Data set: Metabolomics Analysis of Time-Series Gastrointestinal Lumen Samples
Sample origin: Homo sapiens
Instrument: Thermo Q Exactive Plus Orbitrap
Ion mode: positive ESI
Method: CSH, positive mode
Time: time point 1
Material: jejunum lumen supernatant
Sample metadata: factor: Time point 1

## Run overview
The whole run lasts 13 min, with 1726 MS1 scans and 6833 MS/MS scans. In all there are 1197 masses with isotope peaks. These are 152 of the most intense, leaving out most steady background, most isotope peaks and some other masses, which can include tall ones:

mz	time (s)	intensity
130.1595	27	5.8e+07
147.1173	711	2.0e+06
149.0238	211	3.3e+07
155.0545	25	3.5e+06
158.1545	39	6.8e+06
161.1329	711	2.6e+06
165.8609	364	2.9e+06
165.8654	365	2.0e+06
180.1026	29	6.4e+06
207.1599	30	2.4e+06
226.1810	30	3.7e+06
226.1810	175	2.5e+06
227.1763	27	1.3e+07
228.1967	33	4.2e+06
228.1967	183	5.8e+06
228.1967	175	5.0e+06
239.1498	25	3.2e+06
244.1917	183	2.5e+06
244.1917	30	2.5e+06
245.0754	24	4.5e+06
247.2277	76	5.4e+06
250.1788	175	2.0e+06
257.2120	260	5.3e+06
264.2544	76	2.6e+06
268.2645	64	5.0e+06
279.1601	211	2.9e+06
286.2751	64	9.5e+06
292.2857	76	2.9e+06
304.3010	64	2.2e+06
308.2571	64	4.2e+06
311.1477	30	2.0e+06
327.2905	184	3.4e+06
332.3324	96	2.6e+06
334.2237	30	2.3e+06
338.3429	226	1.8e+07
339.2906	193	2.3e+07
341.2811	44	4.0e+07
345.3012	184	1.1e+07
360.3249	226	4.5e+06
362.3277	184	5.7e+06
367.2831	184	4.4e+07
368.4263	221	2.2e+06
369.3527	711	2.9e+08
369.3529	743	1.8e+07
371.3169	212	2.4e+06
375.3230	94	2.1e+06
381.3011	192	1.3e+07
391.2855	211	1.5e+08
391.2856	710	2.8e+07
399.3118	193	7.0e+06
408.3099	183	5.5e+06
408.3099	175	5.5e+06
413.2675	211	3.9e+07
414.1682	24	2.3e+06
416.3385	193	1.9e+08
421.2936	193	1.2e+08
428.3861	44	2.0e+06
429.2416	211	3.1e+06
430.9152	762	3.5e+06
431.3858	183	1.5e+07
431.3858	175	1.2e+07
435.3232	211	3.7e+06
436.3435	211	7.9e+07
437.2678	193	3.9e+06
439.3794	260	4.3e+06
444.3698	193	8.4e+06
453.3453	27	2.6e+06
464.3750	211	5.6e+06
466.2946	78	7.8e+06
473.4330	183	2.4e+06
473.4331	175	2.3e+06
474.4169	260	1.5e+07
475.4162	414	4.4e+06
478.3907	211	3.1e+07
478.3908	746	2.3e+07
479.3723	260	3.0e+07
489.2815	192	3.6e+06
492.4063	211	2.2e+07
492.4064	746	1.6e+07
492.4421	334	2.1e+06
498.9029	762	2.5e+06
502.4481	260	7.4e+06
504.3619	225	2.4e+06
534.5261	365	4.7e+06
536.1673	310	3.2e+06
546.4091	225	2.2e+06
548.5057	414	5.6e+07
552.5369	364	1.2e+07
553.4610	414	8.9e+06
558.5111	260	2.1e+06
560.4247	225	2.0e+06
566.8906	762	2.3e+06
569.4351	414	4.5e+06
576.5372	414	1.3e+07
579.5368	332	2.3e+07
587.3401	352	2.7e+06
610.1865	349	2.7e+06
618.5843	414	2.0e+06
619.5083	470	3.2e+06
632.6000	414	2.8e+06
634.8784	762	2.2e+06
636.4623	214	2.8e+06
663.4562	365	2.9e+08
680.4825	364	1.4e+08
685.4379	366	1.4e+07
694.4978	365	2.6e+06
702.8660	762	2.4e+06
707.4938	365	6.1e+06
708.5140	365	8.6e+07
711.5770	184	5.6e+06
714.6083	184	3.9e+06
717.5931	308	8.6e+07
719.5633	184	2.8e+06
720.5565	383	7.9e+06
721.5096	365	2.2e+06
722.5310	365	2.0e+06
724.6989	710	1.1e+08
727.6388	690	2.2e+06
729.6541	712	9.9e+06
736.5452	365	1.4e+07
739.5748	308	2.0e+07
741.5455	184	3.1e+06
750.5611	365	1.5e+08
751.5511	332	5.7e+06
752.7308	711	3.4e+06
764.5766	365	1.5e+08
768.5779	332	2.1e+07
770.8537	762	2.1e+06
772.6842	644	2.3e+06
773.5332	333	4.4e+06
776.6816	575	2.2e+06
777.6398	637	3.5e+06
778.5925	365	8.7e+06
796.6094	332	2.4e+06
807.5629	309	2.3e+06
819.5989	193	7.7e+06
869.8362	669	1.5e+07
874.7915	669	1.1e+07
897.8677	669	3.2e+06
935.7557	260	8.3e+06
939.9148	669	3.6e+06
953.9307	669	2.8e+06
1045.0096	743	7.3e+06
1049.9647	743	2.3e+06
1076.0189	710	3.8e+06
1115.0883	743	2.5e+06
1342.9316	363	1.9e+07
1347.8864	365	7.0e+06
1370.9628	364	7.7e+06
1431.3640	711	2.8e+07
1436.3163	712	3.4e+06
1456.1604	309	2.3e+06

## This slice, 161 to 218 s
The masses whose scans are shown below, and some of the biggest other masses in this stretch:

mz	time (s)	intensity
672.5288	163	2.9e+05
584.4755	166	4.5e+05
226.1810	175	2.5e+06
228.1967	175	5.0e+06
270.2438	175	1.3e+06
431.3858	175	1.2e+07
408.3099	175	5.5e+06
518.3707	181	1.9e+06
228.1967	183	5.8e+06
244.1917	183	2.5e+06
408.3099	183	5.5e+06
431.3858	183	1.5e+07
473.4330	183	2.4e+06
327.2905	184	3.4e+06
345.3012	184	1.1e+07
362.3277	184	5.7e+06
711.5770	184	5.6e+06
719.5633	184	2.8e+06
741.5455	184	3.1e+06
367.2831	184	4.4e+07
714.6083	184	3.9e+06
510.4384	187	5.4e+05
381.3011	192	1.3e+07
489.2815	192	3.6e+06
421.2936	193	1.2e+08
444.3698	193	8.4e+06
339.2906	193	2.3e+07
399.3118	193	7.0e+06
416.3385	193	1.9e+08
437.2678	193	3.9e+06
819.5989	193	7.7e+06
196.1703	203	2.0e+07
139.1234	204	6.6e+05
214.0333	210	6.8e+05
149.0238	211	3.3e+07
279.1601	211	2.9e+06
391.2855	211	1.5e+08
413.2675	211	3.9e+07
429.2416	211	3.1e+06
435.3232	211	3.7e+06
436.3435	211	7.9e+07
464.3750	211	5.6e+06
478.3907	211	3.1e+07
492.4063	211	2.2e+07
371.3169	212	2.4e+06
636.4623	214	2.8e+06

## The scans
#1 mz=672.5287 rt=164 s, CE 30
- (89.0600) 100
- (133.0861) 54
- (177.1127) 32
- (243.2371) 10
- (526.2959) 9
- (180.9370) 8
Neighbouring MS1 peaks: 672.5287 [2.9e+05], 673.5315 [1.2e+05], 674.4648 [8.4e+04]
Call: Ion C34H74NO11+, likely [M+NH4]+ of C34H70O11; structure open. (p = 0.89). Class: Organooxygen compounds.
Candidates for C34H70O11 [M+NH4]+, with the chance of each: CCCCCCCCCCCCCCOCCOCCOCCOCCOCCOCCOCCOCCOCCOCCO (28%); CCCCCCCCCCCCC(C)OCCOCCOCCOCCOCCOCCOCCOCCOCCOCCO (in silico) (5%); none of these (67%)
Assigned peaks: m/z 177.1127 C8H17O4+; m/z 133.0861 C6H13O3+; m/z 89.0600 C4H9O2+

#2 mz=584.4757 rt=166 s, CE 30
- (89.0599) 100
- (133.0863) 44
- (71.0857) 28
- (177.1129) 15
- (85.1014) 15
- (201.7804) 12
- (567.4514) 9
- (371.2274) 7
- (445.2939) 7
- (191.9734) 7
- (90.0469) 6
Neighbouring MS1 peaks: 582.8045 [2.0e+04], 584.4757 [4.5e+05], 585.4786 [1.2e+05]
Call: Tentatively CCCCCCCCCCCCCCOCCOCCOCCOCCOCCOCCOCCOCCO or a related isomer (C30H62O9, [M+NH4]+). (p = 0.57). Class: Organooxygen compounds.
Assigned peaks: m/z 177.1129 C8H17O4+; m/z 133.0863 C6H13O3+; m/z 89.0599 C4H9O2+; m/z 85.1014 C6H13+; m/z 71.0857 C5H11+

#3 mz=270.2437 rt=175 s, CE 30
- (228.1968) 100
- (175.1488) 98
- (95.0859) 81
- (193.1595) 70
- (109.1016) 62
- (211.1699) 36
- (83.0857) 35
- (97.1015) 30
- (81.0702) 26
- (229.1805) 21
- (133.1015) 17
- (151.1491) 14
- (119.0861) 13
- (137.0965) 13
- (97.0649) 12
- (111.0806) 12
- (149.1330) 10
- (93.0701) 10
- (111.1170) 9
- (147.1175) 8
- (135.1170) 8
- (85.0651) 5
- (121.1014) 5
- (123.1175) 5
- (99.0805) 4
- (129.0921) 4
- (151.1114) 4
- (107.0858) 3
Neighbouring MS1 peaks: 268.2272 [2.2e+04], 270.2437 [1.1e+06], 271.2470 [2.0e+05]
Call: Composition C16H32NO2+; not identified further. (p = 0.99).
Assigned peaks: m/z 228.1968 C13H26NO2+ (C3H6 lost); m/z 211.1699 C13H23O2+ (C3H9N lost); m/z 193.1595 C13H21O+; m/z 175.1488 C13H19+; m/z 151.1491 C11H19+; m/z 147.1175 C11H15+; m/z 137.0965 C9H13O+; m/z 135.1170 C10H15+; m/z 133.1015 C10H13+; m/z 123.1175 C9H15+; m/z 121.1014 C9H13+; m/z 119.0861 C9H11+; m/z 111.1170 C8H15+; m/z 111.0806 C7H11O+; m/z 109.1016 C8H13+; m/z 99.0805 C6H11O+; m/z 97.1015 C7H13+; m/z 97.0649 C6H9O+; m/z 95.0859 C7H11+; m/z 93.0701 C7H9+; m/z 85.0651 C5H9O+; m/z 83.0857 C6H11+; m/z 81.0702 C6H9+

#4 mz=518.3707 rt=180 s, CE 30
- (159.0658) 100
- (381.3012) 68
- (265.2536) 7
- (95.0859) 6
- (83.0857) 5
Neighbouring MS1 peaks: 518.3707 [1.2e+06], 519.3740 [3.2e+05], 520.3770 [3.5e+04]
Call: Composition C27H52NO8+; not identified further. (p = 1.00).
Assigned peaks: m/z 381.3012 C23H41O4+; m/z 265.2536 C18H33O+; m/z 159.0658 C7H11O4+; m/z 95.0859 C7H11+; m/z 83.0857 C6H11+

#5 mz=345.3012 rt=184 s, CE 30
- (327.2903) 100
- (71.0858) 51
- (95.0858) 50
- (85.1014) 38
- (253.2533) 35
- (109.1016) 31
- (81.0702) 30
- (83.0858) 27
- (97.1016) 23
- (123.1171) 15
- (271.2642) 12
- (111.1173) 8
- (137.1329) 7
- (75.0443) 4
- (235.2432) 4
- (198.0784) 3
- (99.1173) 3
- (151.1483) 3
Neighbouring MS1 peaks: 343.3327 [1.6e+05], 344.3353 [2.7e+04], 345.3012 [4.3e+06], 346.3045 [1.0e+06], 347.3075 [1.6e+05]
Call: Probably MG 17:0, C20H40O4, as [M+H]+. (p = 0.76).
Assigned peaks: m/z 327.2903 C20H39O3+ (H2O lost); m/z 271.2642 C17H35O2+ (C3H6O2 lost); m/z 253.2533 C17H33O+ (C3H8O3 lost); m/z 137.1329 C10H17+; m/z 123.1171 C9H15+; m/z 111.1173 C8H15+; m/z 109.1016 C8H13+; m/z 97.1016 C7H13+; m/z 95.0858 C7H11+; m/z 85.1014 C6H13+; m/z 83.0858 C6H11+; m/z 81.0702 C6H9+; m/z 71.0858 C5H11+

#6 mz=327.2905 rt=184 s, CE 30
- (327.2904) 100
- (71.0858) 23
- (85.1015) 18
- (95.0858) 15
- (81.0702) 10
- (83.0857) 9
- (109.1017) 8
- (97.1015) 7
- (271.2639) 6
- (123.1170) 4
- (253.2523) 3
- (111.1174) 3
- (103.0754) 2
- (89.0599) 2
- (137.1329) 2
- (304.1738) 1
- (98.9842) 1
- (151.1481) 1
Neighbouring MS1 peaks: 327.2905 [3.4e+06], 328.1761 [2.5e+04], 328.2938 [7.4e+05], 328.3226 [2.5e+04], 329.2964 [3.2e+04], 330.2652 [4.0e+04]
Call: Comes out with scan 5, and together they fit one molecule, C20H40O4, as [M+H]+ there and [M+H-H2O]+ here. So this ion is probably C20H39O3+.
Assigned peaks: m/z 327.2904 precursor; m/z 271.2639 C17H35O2+ (C3H4O lost); m/z 137.1329 C10H17+; m/z 123.1170 C9H15+; m/z 111.1174 C8H15+; m/z 109.1017 C8H13+; m/z 103.0754 C5H11O2+; m/z 97.1015 C7H13+; m/z 95.0858 C7H11+; m/z 85.1015 C6H13+; m/z 83.0857 C6H11+; m/z 81.0702 C6H9+; m/z 71.0858 C5H11+

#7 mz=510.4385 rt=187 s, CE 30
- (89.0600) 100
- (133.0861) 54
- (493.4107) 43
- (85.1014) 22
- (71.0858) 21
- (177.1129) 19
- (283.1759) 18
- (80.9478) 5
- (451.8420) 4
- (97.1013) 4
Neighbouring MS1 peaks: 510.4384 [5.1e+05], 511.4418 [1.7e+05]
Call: Tentatively CCCCCCCCCCCCCCCOCCOCCOCCOCCOCCOCCO or a related isomer (C27H56O7, [M+NH4]+). (p = 0.57).
Assigned peaks: m/z 493.4107 C27H57O7+ (NH3 lost); m/z 283.1759 C12H27O7+; m/z 97.1013 C7H13+; m/z 85.1014 C6H13+; m/z 71.0858 C5H11+

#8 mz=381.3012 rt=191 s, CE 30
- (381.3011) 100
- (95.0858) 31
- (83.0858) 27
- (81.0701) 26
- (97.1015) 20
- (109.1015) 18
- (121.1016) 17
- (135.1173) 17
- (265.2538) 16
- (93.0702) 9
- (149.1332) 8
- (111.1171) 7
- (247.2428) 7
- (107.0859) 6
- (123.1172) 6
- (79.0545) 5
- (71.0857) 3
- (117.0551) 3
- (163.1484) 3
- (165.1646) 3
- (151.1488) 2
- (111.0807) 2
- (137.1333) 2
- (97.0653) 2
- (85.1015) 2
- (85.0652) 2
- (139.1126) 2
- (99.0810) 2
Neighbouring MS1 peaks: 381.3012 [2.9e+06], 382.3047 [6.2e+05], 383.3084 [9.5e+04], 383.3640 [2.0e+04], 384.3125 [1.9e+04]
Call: Composition C23H41O4+; not identified further. (p = 1.00). Class: Glycerolipids.
Assigned peaks: m/z 381.3011 precursor; m/z 265.2538 C18H33O+; m/z 247.2428 C18H31+; m/z 165.1646 C12H21+; m/z 163.1484 C12H19+; m/z 151.1488 C11H19+; m/z 149.1332 C11H17+; m/z 139.1126 C9H15O+; m/z 137.1333 C10H17+; m/z 135.1173 C10H15+; m/z 123.1172 C9H15+; m/z 121.1016 C9H13+; m/z 117.0551 C5H9O3+; m/z 111.1171 C8H15+; m/z 111.0807 C7H11O+; m/z 109.1015 C8H13+; m/z 107.0859 C8H11+; m/z 99.0810 C6H11O+; m/z 97.1015 C7H13+; m/z 97.0653 C6H9O+; m/z 95.0858 C7H11+; m/z 93.0702 C7H9+; m/z 85.1015 C6H13+; m/z 85.0652 C5H9O+; m/z 83.0858 C6H11+; m/z 81.0701 C6H9+; m/z 79.0545 C6H7+; m/z 71.0857 C5H11+

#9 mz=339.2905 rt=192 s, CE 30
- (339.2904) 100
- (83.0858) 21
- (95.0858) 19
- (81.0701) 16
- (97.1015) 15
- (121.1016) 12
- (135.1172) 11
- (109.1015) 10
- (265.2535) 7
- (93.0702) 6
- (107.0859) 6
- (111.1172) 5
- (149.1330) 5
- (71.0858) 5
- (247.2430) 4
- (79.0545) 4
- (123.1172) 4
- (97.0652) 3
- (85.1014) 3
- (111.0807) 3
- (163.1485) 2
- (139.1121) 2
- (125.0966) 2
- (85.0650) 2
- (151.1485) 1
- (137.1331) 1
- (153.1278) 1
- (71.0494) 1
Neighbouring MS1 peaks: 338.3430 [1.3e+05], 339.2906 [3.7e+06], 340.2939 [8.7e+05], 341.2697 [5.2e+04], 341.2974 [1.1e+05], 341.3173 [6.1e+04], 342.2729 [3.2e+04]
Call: Composition C21H39O3+; not identified further. Possibly formed in the source. (p = 1.00).
Assigned peaks: m/z 339.2904 precursor; m/z 265.2535 C18H33O+ (C3H6O2 lost); m/z 247.2430 C18H31+ (C3H8O3 lost); m/z 163.1485 C12H19+; m/z 153.1278 C10H17O+; m/z 151.1485 C11H19+; m/z 149.1330 C11H17+; m/z 139.1121 C9H15O+; m/z 137.1331 C10H17+; m/z 135.1172 C10H15+; m/z 125.0966 C8H13O+; m/z 123.1172 C9H15+; m/z 121.1016 C9H13+; m/z 111.1172 C8H15+; m/z 111.0807 C7H11O+; m/z 109.1015 C8H13+; m/z 107.0859 C8H11+; m/z 97.1015 C7H13+; m/z 97.0652 C6H9O+; m/z 95.0858 C7H11+; m/z 93.0702 C7H9+; m/z 85.1014 C6H13+; m/z 85.0650 C5H9O+; m/z 83.0858 C6H11+; m/z 81.0701 C6H9+; m/z 79.0545 C6H7+; m/z 71.0858 C5H11+; m/z 71.0494 C4H7O+

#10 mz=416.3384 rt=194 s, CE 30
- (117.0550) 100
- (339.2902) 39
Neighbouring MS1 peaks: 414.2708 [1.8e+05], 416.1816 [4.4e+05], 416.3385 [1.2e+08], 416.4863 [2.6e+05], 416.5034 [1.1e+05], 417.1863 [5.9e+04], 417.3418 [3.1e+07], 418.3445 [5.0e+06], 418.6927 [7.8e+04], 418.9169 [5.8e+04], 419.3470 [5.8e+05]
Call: Composition C23H46NO5+; not identified further. (p = 1.00).
Assigned peaks: m/z 339.2902 C21H39O3+ (C2H7NO2 lost); m/z 117.0550 C5H9O3+

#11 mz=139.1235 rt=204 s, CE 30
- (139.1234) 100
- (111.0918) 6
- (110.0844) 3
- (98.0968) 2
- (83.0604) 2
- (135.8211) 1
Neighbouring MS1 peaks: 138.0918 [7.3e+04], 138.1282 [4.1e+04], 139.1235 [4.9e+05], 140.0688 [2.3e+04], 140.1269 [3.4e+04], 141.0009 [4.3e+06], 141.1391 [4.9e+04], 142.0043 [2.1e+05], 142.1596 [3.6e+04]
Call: Composition C8H15N2+; not identified further. (p = 0.99).
Assigned peaks: m/z 139.1234 precursor; m/z 111.0918 C6H11N2+ (C2H4 lost); m/z 98.0968 C6H12N+ (C2H3N lost); m/z 83.0604 C4H7N2+ (C4H8 lost)

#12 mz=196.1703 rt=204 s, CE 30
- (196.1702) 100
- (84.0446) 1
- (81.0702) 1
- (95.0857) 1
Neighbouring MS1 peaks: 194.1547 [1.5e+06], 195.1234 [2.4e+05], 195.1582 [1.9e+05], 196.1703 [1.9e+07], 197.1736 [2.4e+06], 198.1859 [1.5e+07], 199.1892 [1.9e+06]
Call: Composition C12H22NO+; not identified further. (p = 1.00).
Assigned peaks: m/z 196.1702 precursor; m/z 95.0857 C7H11+; m/z 84.0446 C4H6NO+; m/z 81.0702 C6H9+

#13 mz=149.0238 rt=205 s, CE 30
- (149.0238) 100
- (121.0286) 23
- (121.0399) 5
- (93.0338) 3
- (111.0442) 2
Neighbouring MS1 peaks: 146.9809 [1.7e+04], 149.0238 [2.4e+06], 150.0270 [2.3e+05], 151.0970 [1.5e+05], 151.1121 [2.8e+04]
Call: Composition C8H5O3+; not identified further. Possibly formed in the source. (p = 1.00).
Assigned peaks: m/z 149.0238 precursor; m/z 121.0286 C7H5O2+ (CO lost); m/z 93.0338 C6H5O+ (C2O2 lost)

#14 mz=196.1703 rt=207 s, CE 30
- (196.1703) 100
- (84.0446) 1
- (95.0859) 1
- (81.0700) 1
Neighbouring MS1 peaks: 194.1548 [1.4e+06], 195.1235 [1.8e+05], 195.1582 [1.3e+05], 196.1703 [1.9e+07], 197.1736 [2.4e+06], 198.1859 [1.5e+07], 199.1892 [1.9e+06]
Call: Composition C12H22NO+; not identified further. (p = 1.00).
Assigned peaks: m/z 196.1703 precursor; m/z 95.0859 C7H11+; m/z 84.0446 C4H6NO+; m/z 81.0700 C6H9+

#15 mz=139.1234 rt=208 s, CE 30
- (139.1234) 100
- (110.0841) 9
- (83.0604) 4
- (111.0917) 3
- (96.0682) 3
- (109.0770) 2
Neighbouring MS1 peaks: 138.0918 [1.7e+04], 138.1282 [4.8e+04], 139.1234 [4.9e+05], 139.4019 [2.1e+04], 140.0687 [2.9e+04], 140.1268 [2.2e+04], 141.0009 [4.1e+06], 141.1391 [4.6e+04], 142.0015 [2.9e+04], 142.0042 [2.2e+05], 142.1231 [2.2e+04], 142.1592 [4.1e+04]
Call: Composition C8H15N2+; not identified further. (p = 1.00).
Candidates, with the chance of each: C4mim, CCCCn1cc[n+](C)c1 as [M]+ (20%); 5-butan-2-yl-2-methyl-1H-imidazole, CCC(C)c1cnc(C)[nH]1 as [M+H]+ (9%); 5-butan-2-yl-1-methylimidazole, CCC(C)c1cncn1C as [M+H]+ (5%); none of these (66%)
Assigned peaks: m/z 139.1234 precursor; m/z 111.0917 C6H11N2+ (C2H4 lost); m/z 109.0770 C6H9N2+ (C2H6 lost); m/z 83.0604 C4H7N2+ (C4H8 lost)

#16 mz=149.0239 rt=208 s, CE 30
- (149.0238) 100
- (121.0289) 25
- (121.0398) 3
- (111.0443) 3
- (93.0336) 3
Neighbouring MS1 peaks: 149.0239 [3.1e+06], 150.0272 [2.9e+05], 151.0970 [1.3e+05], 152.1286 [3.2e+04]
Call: Composition C8H5O3+; not identified further. Possibly formed in the source. (p = 1.00).
Assigned peaks: m/z 149.0238 precursor; m/z 121.0289 C7H5O2+ (CO lost); m/z 93.0336 C6H5O+ (C2O2 lost)

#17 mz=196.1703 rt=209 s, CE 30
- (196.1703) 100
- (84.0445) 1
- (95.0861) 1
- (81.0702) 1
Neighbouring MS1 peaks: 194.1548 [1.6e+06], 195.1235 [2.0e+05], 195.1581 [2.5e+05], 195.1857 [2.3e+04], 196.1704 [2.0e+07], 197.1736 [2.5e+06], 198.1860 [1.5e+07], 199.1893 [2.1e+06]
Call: Composition C12H22NO+; not identified further. (p = 1.00).
Assigned peaks: m/z 196.1703 precursor; m/z 95.0861 C7H11+; m/z 84.0445 C4H6NO+; m/z 81.0702 C6H9+

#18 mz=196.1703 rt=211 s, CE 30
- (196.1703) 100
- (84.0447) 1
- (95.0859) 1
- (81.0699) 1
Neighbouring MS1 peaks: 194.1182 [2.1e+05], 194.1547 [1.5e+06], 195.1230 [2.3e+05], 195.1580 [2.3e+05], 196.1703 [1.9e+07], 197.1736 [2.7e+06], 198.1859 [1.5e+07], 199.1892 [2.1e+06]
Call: Composition C12H22NO+; not identified further. (p = 1.00).
Assigned peaks: m/z 196.1703 precursor; m/z 95.0859 C7H11+; m/z 84.0447 C4H6NO+; m/z 81.0699 C6H9+

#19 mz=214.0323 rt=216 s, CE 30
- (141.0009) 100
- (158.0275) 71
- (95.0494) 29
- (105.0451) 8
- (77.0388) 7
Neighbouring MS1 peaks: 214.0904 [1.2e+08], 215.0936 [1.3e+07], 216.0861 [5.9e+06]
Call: No formula scored well. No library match. The spectrum may be mixed.

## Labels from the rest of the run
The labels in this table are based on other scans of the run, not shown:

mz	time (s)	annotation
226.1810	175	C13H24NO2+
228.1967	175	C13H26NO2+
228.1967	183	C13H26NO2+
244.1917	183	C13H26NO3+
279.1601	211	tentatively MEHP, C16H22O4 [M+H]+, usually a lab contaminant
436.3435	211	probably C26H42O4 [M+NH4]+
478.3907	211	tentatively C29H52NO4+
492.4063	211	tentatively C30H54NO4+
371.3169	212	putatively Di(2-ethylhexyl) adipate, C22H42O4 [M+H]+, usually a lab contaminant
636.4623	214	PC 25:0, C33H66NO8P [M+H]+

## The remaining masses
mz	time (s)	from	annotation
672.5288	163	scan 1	probably C34H70O11 [M+NH4]+, in a PEG-type series, so probably a contaminant
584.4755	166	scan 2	tentatively CCCCCCCCCCCCCCOCCOCCOCCOCCOCCOCCOCCOCCO or an isomer, C30H62O9 [M+NH4]+, usually a lab contaminant
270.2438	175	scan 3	C16H32NO2+
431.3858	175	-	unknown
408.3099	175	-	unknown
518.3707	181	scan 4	C27H52NO8+
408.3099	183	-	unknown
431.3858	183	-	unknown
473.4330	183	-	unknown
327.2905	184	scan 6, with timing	probably [M+H-H2O]+ of the molecule that gives 345.3012 (likely MG 17:0)
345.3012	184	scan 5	likely MG 17:0, C20H40O4 [M+H]+
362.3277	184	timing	probably [M+NH4]+ of the molecule that gives 345.3012 (likely MG 17:0)
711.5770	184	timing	probably [2M+Na]+ of the molecule that gives 345.3012 (likely MG 17:0)
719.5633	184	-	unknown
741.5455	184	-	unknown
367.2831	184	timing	probably [M+Na]+ of the molecule that gives 345.3012 (likely MG 17:0)
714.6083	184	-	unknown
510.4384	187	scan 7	tentatively CCCCCCCCCCCCCCCOCCOCCOCCOCCOCCOCCO or an isomer, C27H56O7 [M+NH4]+, usually a lab contaminant
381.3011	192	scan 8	C23H41O4+
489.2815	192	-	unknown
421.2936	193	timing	probably [M+Na]+ of the molecule that gives 416.3385 (C23H42O5)
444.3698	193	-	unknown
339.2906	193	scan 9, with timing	C21H39O3+, probably an in-source fragment of the molecule that gives 416.3385 (C23H42O5)
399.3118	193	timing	probably [M+H]+ of the molecule that gives 416.3385 (C23H42O5)
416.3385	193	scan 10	C23H46NO5+, which with 399.3118, 421.2936, 437.2678, 819.5989 and 339.2906 fits [M+NH4]+ of C23H42O5
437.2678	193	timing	probably [M+K]+ of the molecule that gives 416.3385 (C23H42O5)
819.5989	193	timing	probably [2M+Na]+ of the molecule that gives 416.3385 (C23H42O5)
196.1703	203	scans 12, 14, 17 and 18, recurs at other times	C12H22NO+ (perhaps background, or a peak's tail)
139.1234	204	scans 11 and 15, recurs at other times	C8H15N2+ (perhaps background, or a peak's tail)
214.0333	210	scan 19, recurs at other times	unknown (perhaps background, or a peak's tail)
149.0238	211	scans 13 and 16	C8H5O3+
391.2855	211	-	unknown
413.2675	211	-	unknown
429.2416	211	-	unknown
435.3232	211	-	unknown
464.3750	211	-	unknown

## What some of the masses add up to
- At 184 s, 5 masses probably come from one molecule, likely MG 17:0 (C20H40O4): 345.3012 [M+H]+, 367.2831 [M+Na]+, 362.3277 [M+NH4]+, 327.2905 [M+H-H2O]+ and 711.5770 [2M+Na]+.
- At 193 s, 6 masses probably come from one molecule, C23H42O5: 416.3385 [M+NH4]+, 399.3118 [M+H]+, 421.2936 [M+Na]+, 437.2678 [M+K]+, 819.5989 [2M+Na]+ and 339.2906 fragment.